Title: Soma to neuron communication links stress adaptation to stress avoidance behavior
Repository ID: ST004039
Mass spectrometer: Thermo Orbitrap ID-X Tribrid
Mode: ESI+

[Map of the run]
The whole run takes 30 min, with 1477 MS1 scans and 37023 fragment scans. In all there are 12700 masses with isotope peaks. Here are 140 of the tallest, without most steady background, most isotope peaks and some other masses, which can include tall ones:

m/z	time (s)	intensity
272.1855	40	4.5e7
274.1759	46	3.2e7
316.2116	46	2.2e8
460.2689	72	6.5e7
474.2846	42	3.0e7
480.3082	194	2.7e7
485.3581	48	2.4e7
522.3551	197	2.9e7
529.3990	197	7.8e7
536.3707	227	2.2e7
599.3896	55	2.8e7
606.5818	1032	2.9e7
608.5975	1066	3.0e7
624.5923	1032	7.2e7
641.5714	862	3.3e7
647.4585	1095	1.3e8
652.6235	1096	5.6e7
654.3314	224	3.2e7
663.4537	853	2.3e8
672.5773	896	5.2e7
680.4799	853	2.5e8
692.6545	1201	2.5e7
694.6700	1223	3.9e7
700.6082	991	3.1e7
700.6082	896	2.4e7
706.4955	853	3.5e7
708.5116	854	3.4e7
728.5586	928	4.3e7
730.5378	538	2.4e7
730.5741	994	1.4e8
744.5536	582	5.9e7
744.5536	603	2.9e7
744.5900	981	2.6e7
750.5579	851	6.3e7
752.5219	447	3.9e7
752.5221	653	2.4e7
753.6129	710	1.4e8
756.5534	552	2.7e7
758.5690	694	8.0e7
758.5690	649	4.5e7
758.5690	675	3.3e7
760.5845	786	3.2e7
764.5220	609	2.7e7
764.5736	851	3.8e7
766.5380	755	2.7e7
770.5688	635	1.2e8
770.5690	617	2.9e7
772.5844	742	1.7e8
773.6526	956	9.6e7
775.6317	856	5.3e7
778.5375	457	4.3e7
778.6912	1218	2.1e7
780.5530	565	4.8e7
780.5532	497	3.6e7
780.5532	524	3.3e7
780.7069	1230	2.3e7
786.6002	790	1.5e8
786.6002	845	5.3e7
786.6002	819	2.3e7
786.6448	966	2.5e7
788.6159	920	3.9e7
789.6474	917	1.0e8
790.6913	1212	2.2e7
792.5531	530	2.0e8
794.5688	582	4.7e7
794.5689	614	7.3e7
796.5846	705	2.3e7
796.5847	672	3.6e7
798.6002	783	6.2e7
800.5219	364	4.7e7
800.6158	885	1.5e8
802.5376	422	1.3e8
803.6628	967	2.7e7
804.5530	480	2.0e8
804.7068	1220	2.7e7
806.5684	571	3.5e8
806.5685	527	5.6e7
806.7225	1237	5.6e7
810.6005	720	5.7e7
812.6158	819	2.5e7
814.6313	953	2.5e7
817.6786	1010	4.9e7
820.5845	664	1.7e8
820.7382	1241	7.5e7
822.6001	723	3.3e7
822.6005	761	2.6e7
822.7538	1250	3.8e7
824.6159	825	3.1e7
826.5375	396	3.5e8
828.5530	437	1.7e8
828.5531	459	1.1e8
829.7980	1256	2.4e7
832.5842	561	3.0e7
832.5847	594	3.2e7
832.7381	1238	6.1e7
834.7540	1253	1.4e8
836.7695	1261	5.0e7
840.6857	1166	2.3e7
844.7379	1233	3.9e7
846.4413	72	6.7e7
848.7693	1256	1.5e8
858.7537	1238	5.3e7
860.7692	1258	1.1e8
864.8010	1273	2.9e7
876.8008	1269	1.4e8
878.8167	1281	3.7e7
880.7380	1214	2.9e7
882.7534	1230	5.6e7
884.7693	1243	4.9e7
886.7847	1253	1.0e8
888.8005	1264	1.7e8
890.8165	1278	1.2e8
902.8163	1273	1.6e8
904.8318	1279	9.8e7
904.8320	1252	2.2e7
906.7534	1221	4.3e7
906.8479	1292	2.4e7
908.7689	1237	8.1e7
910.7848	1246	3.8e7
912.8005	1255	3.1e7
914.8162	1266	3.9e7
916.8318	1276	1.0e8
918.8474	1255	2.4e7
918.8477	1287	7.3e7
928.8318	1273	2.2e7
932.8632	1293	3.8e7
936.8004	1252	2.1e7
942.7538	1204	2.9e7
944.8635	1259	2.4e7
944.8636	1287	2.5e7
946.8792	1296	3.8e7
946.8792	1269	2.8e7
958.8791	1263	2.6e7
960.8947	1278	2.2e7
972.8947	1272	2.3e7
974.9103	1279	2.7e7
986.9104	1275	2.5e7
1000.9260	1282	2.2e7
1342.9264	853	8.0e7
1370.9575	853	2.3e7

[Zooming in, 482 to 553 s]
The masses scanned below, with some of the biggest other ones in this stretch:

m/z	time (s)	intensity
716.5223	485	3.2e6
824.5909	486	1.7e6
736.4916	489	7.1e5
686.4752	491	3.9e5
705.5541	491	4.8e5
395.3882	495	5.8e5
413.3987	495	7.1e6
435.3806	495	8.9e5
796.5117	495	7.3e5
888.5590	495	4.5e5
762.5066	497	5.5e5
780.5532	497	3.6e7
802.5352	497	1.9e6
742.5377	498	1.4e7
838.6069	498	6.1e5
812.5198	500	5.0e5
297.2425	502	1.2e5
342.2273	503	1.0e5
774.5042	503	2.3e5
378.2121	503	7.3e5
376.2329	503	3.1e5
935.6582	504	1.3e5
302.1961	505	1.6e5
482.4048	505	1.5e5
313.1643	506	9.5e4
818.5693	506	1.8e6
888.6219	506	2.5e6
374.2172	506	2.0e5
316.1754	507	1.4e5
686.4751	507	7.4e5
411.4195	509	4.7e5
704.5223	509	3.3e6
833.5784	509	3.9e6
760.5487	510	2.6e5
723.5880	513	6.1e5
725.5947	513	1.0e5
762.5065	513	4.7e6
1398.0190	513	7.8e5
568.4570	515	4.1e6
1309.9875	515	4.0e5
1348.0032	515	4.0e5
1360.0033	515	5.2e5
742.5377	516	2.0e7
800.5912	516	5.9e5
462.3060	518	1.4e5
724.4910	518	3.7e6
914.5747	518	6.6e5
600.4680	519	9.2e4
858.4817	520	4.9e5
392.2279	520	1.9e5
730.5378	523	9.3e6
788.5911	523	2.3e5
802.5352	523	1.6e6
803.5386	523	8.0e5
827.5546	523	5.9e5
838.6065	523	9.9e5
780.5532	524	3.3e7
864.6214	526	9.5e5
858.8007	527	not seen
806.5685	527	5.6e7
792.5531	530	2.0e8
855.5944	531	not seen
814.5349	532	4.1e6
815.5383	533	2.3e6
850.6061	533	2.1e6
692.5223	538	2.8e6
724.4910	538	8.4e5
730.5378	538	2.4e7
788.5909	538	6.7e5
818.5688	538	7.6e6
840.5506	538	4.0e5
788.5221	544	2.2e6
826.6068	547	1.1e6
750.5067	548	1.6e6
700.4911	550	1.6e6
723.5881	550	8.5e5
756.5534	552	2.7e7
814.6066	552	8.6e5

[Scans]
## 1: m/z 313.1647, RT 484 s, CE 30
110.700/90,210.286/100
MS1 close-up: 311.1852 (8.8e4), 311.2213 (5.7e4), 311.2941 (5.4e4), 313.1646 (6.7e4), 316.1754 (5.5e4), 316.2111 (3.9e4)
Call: Best ion formula, uncertain: C16H25O6+. This ion alone may not settle the call. Some main peaks are unassigned, so the spectrum may be mixed.

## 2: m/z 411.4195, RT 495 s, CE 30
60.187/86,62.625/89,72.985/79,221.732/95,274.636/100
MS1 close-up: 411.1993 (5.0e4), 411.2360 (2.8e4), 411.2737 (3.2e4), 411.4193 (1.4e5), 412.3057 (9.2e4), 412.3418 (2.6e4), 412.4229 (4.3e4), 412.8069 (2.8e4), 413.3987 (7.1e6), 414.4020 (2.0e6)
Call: Best ion formula, uncertain: C27H55O2+. This scan alone may not settle the call. Some main peaks are unassigned, so the spectrum may be mixed.

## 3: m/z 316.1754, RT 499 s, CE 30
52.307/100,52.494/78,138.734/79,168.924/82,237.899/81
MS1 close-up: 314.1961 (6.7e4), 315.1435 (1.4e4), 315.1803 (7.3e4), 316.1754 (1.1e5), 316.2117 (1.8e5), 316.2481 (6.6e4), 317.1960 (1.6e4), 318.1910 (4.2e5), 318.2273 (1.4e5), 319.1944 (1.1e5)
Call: The ion is C15H26NO6+. This scan alone may not settle the call. Some main peaks are unassigned, so the spectrum may be mixed. The spectrum may be mixed.

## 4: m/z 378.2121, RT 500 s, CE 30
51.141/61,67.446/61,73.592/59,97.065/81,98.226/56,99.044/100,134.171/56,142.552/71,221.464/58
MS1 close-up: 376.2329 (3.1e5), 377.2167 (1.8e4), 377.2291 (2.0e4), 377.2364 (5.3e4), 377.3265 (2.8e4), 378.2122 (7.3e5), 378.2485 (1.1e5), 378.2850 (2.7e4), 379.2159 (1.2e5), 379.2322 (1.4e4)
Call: The ion is C17H32NO8+. This scan alone may not settle the call. Some main peaks are unassigned, so the spectrum may be mixed.

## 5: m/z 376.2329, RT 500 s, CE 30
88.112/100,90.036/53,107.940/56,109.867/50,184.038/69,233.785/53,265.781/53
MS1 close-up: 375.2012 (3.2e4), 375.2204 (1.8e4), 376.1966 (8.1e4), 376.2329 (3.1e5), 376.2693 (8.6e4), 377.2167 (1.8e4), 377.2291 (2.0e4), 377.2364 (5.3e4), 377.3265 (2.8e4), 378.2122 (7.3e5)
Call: Best ion formula, uncertain: C18H34NO7+. This scan alone may not settle the call. Some main peaks are unassigned, so the spectrum may be mixed.

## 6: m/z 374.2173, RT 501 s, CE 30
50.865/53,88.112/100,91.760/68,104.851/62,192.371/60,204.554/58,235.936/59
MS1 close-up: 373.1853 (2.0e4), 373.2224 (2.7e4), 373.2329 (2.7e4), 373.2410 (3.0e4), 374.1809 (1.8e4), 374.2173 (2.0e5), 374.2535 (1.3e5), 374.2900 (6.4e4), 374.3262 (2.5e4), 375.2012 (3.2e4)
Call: Best ion formula, uncertain: C18H32NO7+. This scan alone may not settle the call. Some main peaks are unassigned, so the spectrum may be mixed. The spectrum may be mixed.

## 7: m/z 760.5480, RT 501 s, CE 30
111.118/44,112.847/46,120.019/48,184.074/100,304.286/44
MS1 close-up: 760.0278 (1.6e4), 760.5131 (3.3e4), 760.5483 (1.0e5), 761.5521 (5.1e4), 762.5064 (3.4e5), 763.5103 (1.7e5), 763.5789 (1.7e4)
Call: Likely the lipid PS 35:0 (C41H80NO10P, [M+H-H2O]+).

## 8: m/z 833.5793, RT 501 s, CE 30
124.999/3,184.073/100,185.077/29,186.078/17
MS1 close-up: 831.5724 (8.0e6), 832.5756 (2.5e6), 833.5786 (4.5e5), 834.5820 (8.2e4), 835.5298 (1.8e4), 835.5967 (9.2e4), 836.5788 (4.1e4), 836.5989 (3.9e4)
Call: Best ion formula, uncertain: C47H82N2O8P+. This ion alone may not settle the call. Confidence 0.73.
Peaks: 184.073 C5H15NO4P+

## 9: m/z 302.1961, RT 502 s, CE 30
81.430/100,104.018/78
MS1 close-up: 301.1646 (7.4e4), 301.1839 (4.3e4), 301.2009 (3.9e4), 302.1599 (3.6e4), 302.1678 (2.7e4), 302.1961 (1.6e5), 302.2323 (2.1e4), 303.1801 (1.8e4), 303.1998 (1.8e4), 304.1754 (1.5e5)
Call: Best ion formula, uncertain: C15H28NO5+. This scan alone may not settle the call. Some main peaks are unassigned, so the spectrum may be mixed.

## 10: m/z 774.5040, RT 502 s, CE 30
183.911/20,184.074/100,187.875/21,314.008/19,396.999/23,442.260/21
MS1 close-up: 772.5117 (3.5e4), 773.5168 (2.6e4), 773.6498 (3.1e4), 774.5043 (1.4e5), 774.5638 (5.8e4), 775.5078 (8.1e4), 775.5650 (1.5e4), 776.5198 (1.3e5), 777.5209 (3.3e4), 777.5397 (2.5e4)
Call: The ion is C42H74NNaO8P+. Confidence 0.98. Likely class: Glycerophospholipids. This ion alone may not settle the call.
Peaks: 442.260 C25H40NaO3P+•

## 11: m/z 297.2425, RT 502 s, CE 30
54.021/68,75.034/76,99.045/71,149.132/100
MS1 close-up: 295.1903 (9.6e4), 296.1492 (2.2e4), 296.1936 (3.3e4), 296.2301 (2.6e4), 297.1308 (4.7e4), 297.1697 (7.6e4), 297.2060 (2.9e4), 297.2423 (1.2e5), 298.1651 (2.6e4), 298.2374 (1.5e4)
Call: Best ion formula, uncertain: C18H33O3+. This scan alone may not settle the call. The spectrum may be mixed.

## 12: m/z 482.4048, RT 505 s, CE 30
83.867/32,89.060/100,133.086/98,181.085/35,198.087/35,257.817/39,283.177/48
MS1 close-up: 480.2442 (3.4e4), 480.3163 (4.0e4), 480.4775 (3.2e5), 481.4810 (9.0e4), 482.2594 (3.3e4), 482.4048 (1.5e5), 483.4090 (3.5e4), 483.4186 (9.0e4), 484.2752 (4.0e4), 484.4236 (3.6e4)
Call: Likely formula C25H52O7 ([M+NH4]+, ion C25H56NO7+). Confidence 0.94. Likely class: Organooxygen compounds.
Peaks: 181.085 C10H13O3+

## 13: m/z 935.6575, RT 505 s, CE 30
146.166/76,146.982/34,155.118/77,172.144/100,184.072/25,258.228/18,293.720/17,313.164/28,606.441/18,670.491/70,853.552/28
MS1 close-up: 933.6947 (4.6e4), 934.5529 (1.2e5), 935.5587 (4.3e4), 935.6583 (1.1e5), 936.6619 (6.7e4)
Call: By mass alone: 172.144 C8H18N3O+, 155.118 C8H15N2O+. No confident formula. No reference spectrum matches.

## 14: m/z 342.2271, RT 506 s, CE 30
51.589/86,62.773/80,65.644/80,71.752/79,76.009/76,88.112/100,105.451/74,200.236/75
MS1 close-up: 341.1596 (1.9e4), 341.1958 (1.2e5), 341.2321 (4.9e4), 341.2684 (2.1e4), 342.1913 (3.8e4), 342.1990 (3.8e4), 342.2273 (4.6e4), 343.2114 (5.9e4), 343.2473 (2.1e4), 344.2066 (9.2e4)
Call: Best ion formula, uncertain: C18H32NO5+. This ion alone may not settle the call. Some main peaks are unassigned, so the spectrum may be mixed. The spectrum may be mixed.

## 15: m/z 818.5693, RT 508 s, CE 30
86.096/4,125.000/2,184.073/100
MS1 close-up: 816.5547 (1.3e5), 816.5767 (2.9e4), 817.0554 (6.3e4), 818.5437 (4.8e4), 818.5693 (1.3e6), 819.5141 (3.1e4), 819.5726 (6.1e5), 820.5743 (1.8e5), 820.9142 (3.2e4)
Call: Likely formula C47H80NO8P ([M+H]+, ion C47H81NO8P+). Confidence 0.94. Likely class: Glycerophospholipids.
Peaks: 184.073 C5H15NO4P+

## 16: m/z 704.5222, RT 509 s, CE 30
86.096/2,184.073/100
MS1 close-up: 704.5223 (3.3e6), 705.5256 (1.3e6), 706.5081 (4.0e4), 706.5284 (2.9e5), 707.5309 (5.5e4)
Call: Likely formula C38H74NO8P ([M+H]+, ion C38H75NO8P+). Confidence 0.96. Likely class: Glycerophospholipids.
Peaks: 184.073 C5H15NO4P+

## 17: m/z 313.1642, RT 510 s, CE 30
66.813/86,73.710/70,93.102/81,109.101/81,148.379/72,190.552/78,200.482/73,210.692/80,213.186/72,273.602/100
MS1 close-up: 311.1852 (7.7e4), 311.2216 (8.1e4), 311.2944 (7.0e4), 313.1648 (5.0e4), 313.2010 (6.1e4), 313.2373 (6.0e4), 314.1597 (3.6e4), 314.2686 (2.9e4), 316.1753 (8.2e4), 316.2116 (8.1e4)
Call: Best ion formula, uncertain: C16H25O6+. This ion alone may not settle the call. Some main peaks are unassigned, so the spectrum may be mixed. The spectrum may be mixed.

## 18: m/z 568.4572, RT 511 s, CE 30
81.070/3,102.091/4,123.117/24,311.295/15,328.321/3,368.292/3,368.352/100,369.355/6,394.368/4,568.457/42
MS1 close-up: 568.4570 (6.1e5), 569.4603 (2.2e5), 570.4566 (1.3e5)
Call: Likely formula C33H61NO6 ([M+H]+, ion C33H62NO6+). Confidence 0.84.
Chance of each structure for C33H61NO6 [M+H]+: CCCCCCCCCCCCCCCCCC(=O)OCCN1C(C)(C)CC(OC(=O)CCC(=O)O)CC1(C)C (in silico) 21%; none of these 79%
Peaks: 123.117 C9H15+; 368.352 C23H46NO2+; 394.368 C25H48NO2+; 568.457 precursor

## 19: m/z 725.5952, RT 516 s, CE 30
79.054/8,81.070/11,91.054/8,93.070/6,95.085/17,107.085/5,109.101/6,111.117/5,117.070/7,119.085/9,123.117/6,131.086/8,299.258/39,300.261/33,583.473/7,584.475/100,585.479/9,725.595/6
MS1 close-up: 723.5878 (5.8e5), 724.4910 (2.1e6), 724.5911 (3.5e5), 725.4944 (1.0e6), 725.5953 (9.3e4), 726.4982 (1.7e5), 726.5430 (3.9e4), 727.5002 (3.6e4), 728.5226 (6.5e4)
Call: By mass alone: 131.086 C10H11+, 123.117 C9H15+, 119.085 C9H11+, 117.070 C9H9+, 111.117 C8H15+, 107.085 C8H11+, 95.085 C7H11+, 93.070 C7H9+, 91.054 C7H7+, 81.070 C6H9+, 79.054 C6H7+. No confident formula. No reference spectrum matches. The spectrum may be mixed.

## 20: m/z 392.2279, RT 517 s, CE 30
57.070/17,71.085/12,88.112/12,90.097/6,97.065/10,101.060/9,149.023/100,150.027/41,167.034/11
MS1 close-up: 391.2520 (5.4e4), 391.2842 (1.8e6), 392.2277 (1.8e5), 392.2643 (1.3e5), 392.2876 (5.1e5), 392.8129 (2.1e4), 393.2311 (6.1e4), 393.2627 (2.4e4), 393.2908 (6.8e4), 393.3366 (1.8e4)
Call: Best ion formula, uncertain: C18H34NO8+. This ion alone may not settle the call. Confidence 0.56. The spectrum may be mixed.
Peaks: 57.070 C4H9+; 71.085 C5H11+; 88.112 C5H14N+; 97.065 C6H9O+; 101.060 C5H9O2+; 149.023 C8H5O3+; 167.034 C8H7O4+

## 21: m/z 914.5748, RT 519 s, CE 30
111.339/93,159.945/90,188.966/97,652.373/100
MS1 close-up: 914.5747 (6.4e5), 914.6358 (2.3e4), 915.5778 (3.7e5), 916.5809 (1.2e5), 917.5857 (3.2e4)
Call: Likely the lipid PI 39:6 (C48H81O13P, [M+NH4]+). This scan alone may not settle the call. Confidence 0.89.
Peaks: 652.373 C35H57O9P+•

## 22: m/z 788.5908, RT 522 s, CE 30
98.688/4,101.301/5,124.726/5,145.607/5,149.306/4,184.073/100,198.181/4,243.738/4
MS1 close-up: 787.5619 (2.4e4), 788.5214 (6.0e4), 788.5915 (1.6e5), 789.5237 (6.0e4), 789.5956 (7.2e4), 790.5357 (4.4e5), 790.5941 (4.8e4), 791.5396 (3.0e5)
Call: Best ion formula, uncertain: C42H83N3O8P+. This ion alone may not settle the call. Confidence 0.77.
Peaks: 184.073 C5H15NO4P+

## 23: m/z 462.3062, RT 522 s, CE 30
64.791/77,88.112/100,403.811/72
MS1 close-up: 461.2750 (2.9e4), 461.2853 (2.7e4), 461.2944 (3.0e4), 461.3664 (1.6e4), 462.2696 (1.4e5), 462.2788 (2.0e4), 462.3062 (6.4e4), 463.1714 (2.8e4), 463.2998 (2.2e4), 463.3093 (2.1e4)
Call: Likely siloxane background ion. This scan alone may not settle the call. Confidence 0.93. The spectrum may be mixed.

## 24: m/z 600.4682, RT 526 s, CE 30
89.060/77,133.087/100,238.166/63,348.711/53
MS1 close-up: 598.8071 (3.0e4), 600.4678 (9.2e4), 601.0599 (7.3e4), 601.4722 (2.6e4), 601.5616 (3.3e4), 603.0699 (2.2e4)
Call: [M+NH4]+ of C30H62O10; a weak lead is Polidocanol, CCCCCCCCCCCCOCCOCCOCCOCCOCCOCCOCCOCCOCCO or something close to it. Confidence 0.67.
Chance of each structure for C30H62O10 [M+NH4]+: Polidocanol, CCCCCCCCCCCCOCCOCCOCCOCCOCCOCCOCCOCCOCCO 32%; CCCCCCOCCOCCOCCOCCOCCOCCOCCOCCOCCOCCCCCC 6%; CCCCCCCOCCOCCOCCOCCOCCOCCOCCOCCOCCOCCCCC 5%; none of these 57%
Peaks: 89.060 C4H9O2+; 133.087 C6H13O3+

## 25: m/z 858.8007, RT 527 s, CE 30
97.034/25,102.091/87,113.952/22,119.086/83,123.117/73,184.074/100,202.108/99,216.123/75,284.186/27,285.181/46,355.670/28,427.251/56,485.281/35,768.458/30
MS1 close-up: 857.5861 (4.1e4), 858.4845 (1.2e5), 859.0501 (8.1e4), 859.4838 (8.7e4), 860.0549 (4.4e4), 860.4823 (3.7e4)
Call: By mass alone: 123.117 C9H15+, 102.091 C5H12NO+. No confident formula. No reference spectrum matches.

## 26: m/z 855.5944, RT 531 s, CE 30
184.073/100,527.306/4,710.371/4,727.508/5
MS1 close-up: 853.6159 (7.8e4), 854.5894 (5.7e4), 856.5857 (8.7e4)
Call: Likely the lipid PS 41:4 (C47H84NO10P, [M+H]+). The selected precursor is its M+1 isotope peak. Confidence 0.74.

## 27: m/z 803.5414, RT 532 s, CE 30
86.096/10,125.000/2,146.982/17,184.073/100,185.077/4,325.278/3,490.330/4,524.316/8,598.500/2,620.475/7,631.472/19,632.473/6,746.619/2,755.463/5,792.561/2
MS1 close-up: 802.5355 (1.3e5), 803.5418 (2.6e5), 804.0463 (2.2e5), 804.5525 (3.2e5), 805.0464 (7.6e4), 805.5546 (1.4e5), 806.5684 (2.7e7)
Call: Best ion formula, uncertain: C44H78NNaO8P+. The selected precursor is its M+1 isotope peak. Confidence 0.80.

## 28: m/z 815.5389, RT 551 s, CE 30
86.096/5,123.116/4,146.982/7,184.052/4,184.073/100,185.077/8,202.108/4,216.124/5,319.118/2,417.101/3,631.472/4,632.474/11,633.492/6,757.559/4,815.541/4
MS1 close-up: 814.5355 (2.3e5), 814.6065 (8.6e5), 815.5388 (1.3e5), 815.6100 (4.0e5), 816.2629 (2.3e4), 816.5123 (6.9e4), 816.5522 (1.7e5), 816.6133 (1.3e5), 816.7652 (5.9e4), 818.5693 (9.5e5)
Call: The ion is C45H78NNaO8P+. The selected precursor is its M+1 isotope peak. Confidence 0.97. The spectrum may be mixed.

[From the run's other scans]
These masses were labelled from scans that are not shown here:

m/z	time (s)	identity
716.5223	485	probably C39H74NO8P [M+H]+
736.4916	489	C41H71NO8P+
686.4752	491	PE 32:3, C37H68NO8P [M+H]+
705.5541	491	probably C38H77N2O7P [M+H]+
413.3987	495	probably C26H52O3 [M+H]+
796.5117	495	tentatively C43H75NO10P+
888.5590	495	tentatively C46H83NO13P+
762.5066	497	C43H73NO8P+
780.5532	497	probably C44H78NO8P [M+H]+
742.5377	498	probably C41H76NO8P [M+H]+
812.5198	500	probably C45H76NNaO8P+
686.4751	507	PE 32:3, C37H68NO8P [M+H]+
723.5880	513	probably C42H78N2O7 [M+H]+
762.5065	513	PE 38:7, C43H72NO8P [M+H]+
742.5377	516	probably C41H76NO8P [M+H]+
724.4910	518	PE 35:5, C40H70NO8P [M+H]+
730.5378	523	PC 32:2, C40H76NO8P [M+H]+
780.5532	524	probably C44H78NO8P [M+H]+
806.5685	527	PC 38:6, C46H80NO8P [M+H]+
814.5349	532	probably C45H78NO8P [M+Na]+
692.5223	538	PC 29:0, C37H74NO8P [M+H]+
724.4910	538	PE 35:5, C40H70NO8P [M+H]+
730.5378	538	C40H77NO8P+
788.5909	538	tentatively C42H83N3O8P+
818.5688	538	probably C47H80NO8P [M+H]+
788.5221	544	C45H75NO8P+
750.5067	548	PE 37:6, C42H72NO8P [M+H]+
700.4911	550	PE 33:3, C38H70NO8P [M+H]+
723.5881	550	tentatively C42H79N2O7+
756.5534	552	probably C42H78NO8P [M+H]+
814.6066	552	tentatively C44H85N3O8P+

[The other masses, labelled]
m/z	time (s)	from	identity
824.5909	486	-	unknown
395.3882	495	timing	probably [M+H-H2O]+ of the molecule that gives 413.3987 (C26H52O3)
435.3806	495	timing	probably [M+Na]+ of the molecule that gives 413.3987 (C26H52O3)
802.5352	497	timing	probably [M+Na]+ of the molecule that gives 780.5532 (C44H78NO8P)
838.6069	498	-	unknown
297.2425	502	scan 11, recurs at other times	tentatively C18H33O3+ (the spectrum may be mixed) (perhaps background, or a peak's tail)
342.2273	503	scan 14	tentatively C18H32NO5+ (the spectrum may be mixed)
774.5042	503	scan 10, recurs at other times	probably C42H74NNaO8P+ (perhaps background, or a peak's tail)
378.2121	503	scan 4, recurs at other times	probably C17H32NO8+ (the spectrum may be mixed) (perhaps background, or a peak's tail)
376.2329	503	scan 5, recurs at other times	tentatively C18H34NO7+ (the spectrum may be mixed) (perhaps background, or a peak's tail)
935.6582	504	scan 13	unknown
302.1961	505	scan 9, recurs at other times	tentatively C15H28NO5+ (the spectrum may be mixed) (perhaps background, or a peak's tail)
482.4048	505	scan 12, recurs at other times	probably C25H52O7 [M+NH4]+ (perhaps background, or a peak's tail)
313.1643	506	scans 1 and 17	tentatively C16H25O6+ (the spectrum may be mixed)
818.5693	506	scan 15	probably C47H80NO8P [M+H]+
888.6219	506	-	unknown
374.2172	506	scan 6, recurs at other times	tentatively C18H32NO7+ (the spectrum may be mixed) (perhaps background, or a peak's tail)
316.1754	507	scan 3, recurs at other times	probably C15H26NO6+ (the spectrum may be mixed) (perhaps background, or a peak's tail)
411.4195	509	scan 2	tentatively C27H55O2+ (the spectrum may be mixed)
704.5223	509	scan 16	probably C38H74NO8P [M+H]+
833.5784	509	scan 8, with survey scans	probably an isotope peak of 830.5688, and not the ion that its scan alone suggests
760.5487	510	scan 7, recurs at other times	likely PS 35:0, C41H80NO10P [M+H-H2O]+ (perhaps background, or a peak's tail)
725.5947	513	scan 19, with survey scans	probably an isotope peak of 723.5880
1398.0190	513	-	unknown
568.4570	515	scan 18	probably C33H61NO6 [M+H]+
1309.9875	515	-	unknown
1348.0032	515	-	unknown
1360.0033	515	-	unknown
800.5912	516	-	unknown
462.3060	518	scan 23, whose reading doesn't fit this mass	unknown
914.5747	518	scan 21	likely PI 39:6, C48H81O13P [M+NH4]+
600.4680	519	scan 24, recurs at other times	tentatively Polidocanol or an isomer, C30H62O10 [M+NH4]+, usually a lab contaminant (perhaps background, or a peak's tail)
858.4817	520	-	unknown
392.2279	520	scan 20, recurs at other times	tentatively C18H34NO8+ (the spectrum may be mixed) (perhaps background, or a peak's tail)
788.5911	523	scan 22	tentatively C42H83N3O8P+
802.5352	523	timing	probably [M+Na]+ of the molecule that gives 780.5532 (C44H78NO8P)
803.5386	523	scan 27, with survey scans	probably an isotope peak of 802.5352
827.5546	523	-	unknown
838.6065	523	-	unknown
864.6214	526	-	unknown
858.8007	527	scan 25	unknown
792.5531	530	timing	probably [M+H]+ of the molecule that gives 814.5349 (C45H78NO8P)
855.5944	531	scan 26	perhaps an isotope peak of C47H85NO10P+ (not in the survey scan, so doubtful)
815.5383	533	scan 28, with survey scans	probably an isotope peak of 814.5349
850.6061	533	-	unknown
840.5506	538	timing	probably [M+Na]+ of the molecule that gives 818.5688 (C47H80NO8P)
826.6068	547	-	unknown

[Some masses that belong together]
- At 495 s, 3 masses probably come from one molecule, C26H52O3: 413.3987 [M+H]+, 435.3806 [M+Na]+ and 395.3882 [M+H-H2O]+.
- At 497 s, 2 masses probably come from one molecule, C44H78NO8P: 780.5532 [M+H]+ and 802.5352 [M+Na]+.
- At 524 s, 2 masses probably come from one molecule, C44H78NO8P: 780.5532 [M+H]+ and 802.5352 [M+Na]+.
- At 532 s, 2 masses probably come from one molecule, C45H78NO8P: 814.5349 [M+Na]+ and 792.5531 [M+H]+.
- At 538 s, 2 masses probably come from one molecule, C47H80NO8P: 818.5688 [M+H]+ and 840.5506 [M+Na]+.